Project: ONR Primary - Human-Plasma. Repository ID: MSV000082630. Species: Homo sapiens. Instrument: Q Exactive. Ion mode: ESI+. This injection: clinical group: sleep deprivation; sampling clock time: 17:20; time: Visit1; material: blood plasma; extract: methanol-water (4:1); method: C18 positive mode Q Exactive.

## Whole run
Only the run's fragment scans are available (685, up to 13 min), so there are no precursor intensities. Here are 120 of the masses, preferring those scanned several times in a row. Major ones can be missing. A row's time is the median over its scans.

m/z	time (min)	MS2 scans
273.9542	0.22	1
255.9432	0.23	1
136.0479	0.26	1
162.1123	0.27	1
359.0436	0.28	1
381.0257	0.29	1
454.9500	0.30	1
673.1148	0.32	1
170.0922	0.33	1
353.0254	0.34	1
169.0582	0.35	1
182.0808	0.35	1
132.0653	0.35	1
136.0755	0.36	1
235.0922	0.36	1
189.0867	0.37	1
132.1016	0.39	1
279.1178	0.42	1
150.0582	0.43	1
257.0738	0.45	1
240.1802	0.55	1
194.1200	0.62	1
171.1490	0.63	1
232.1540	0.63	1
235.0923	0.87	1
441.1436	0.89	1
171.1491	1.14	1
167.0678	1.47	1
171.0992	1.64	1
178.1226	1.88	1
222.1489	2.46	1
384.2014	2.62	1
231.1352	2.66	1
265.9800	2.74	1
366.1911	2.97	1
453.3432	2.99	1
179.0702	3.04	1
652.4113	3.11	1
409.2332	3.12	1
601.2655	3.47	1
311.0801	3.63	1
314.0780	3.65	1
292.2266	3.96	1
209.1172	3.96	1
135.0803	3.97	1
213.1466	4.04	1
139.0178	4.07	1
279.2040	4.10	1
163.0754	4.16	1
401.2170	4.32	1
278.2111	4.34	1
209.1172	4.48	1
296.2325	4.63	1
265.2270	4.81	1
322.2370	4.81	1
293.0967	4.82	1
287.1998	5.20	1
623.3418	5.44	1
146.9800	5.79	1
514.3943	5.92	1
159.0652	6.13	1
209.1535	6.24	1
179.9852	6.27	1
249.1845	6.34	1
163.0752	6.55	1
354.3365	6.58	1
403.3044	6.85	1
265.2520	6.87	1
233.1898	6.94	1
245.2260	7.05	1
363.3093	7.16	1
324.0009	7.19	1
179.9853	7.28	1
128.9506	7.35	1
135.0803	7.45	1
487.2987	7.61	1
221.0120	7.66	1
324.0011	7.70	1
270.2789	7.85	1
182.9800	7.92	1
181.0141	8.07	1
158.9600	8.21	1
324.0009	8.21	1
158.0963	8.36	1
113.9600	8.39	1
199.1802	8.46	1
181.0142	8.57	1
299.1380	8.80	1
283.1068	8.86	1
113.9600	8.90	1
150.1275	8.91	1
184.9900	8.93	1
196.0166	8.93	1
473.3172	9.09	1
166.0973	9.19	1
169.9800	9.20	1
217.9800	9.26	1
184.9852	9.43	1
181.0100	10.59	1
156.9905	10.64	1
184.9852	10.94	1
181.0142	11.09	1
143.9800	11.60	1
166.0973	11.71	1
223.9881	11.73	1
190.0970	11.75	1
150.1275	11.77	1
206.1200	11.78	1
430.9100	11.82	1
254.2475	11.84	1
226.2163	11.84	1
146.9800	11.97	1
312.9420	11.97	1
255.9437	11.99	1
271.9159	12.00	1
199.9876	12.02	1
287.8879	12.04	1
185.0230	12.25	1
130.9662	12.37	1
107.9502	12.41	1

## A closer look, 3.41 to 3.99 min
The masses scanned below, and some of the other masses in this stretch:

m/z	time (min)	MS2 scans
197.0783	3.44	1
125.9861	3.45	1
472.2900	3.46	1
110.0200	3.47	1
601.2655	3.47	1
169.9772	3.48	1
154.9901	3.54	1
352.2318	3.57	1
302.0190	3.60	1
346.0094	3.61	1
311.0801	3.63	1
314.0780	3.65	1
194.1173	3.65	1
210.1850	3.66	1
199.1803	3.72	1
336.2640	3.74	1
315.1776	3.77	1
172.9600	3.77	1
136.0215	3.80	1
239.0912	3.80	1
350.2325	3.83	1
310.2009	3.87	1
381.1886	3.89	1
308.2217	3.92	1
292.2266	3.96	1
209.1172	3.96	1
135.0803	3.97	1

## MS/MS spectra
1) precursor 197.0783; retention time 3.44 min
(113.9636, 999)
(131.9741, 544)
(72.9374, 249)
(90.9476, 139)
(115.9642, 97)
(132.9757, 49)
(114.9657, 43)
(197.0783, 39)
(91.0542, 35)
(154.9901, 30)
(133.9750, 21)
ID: Reads as inorganic or metal-containing ion. Estimated probability 0.80.

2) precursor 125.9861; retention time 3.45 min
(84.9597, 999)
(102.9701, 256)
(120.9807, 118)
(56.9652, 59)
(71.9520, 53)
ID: Likely calcium adduct ion: CaC3H4NO2+. Estimated probability 0.65.

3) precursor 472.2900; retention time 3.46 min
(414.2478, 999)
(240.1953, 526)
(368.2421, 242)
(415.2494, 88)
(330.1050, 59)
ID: Best ion formula, uncertain: C24H42NO8+. Estimated probability 0.84.
Assigned peaks: 240.1953 = C14H26NO2+; 368.2421 = C20H34NO5+; 414.2478 = C21H36NO7+ (loss of C3H6O)

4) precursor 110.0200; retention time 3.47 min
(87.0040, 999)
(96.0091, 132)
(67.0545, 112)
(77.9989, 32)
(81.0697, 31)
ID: Reads as inorganic or metal-containing ion. This scan alone may not settle the call. Estimated probability 0.90.

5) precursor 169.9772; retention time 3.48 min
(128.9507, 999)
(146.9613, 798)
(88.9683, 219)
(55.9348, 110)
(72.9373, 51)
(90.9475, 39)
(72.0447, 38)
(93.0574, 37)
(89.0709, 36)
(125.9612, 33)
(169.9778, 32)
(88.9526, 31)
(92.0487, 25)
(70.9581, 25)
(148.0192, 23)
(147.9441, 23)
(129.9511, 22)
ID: Reads as inorganic or metal-containing ion. Estimated probability 0.80.

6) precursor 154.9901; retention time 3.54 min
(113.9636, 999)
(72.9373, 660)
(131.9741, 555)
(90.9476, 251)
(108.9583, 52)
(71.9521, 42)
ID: Reads as inorganic or metal-containing ion. Estimated probability 0.80.

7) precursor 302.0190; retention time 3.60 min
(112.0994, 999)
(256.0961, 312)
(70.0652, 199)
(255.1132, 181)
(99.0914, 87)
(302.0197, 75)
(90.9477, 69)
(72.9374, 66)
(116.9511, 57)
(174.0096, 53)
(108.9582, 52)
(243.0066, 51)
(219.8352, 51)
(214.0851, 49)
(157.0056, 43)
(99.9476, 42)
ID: By mass alone: 99.0914 C5H11N2+, 70.0652 C4H8N+.

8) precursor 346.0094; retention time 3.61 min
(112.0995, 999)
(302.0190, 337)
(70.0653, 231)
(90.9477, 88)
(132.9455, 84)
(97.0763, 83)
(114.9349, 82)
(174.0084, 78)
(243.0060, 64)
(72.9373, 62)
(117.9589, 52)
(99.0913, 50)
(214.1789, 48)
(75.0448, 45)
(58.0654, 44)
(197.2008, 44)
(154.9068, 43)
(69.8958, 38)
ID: Mass differences fit CO2 to 302.0190. By mass alone: 97.0763 C5H9N2+, 70.0653 C4H8N+.

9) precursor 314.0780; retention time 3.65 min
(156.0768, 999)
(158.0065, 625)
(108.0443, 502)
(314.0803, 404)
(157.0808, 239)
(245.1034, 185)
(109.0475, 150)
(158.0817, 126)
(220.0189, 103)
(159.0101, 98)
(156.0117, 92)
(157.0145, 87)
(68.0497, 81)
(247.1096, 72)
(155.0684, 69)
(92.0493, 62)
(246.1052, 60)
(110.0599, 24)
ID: By mass alone: 156.0768 C6H10N3O2+, 108.0443 C6H6NO+, 92.0493 C6H6N+, 68.0497 C4H6N+.

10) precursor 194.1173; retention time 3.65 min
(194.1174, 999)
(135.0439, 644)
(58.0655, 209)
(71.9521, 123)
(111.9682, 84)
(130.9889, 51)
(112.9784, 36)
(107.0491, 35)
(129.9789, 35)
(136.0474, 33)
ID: Ion C11H16NO2+, likely [M]+ of C11H16NO2; structure open. Estimated probability 0.81.
Chance of each structure for C11H16NO2 [M]+: 0.48 (4-carboxyphenyl)methyl-trimethylazanium, C[N+](C)(C)Cc1ccc(C(=O)O)cc1; 0.03 (3-carboxyphenyl)methyl-trimethylazanium, C[N+](C)(C)Cc1cccc(C(=O)O)c1; 0.49 not listed
Assigned peaks: 58.0655 = C3H8N+; 107.0491 = C7H7O+ (loss of C4H9NO); 135.0439 = C8H7O2+ (loss of C3H9N); 194.1174 = precursor

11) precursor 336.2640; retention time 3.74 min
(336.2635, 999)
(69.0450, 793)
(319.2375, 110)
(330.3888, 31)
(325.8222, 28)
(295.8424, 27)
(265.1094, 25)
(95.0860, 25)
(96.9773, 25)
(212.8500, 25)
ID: Ion C19H34N3O2+, likely [M+H]+ of C19H33N3O2; structure open. Estimated probability 0.79.
Chance of each structure for C19H33N3O2 [M+H]+: 0.12 NC(=O)CCCCCCCCCCCCCCC(=O)n1ccnc1 (in silico); 0.04 11-amino-4-(1H-pyrrol-2-ylamino)pentadec-2-enoic acid, CCCCC(N)CCCCCCC(C=CC(=O)O)Nc1ccc[nH]1; 0.84 not listed
Assigned peaks: 69.0450 = C3H5N2+; 319.2375 = C19H31N2O2+ (loss of NH3); 336.2635 = precursor

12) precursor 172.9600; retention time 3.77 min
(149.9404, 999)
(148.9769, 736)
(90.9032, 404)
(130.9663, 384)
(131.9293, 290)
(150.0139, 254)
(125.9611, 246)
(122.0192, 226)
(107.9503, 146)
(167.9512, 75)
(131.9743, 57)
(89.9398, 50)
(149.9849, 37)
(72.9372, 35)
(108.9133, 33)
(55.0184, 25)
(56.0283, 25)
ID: Reads as inorganic or metal-containing ion. Estimated probability 0.80.

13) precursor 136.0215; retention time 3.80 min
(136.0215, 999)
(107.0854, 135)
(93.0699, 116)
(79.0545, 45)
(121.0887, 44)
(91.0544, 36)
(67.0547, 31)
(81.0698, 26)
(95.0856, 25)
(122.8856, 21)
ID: Not annotated.

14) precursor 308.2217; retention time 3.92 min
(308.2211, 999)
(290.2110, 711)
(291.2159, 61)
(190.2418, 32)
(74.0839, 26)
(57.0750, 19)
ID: Ion C18H30NO3+, likely [M+H]+ of C18H29NO3; structure open. Estimated probability 0.81.
Chance of each structure for C18H29NO3 [M+H]+: 0.22 O=C(O)CC1(CN2CC3(CCCCC3)CC2=O)CCCCC1; 0.78 not listed
Assigned peaks: 290.2110 = C18H28NO2+ (loss of H2O); 308.2211 = precursor

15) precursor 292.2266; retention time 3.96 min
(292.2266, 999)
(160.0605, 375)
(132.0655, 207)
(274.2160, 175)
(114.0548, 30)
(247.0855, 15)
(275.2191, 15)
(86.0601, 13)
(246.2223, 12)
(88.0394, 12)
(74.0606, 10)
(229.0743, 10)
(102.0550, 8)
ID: Best ion formula, uncertain: C18H30NO2+.

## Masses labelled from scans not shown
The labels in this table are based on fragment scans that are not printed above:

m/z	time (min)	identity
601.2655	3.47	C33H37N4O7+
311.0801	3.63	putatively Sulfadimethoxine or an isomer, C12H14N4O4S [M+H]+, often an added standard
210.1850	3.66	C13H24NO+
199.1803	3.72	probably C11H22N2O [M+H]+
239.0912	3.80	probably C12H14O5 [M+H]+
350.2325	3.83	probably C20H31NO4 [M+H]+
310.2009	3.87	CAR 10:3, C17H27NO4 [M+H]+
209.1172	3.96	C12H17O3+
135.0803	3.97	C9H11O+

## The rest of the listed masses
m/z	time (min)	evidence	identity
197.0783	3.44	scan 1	probably an inorganic or metal-containing ion
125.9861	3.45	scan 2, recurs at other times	probably a calcium adduct ion (perhaps background, or a peak's tail)
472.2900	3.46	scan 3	tentatively C24H42NO8+
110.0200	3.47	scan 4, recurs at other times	probably an inorganic or metal-containing ion (perhaps background, or a peak's tail)
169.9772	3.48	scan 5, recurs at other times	probably an inorganic or metal-containing ion (perhaps background, or a peak's tail)
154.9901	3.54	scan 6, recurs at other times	probably an inorganic or metal-containing ion (perhaps background, or a peak's tail)
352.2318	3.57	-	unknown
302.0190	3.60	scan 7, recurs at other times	unknown (perhaps background, or a peak's tail)
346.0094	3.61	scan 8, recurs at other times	unknown (perhaps background, or a peak's tail)
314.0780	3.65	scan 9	unknown
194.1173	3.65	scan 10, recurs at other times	probably C11H16NO2 [M]+ (perhaps background, or a peak's tail)
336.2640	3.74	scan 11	probably C19H33N3O2 [M+H]+
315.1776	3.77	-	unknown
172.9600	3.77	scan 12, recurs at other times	probably an inorganic or metal-containing ion (perhaps background, or a peak's tail)
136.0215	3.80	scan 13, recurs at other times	unknown (perhaps background, or a peak's tail)
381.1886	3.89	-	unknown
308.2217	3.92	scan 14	probably C18H29NO3 [M+H]+
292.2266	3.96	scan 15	tentatively C18H30NO2+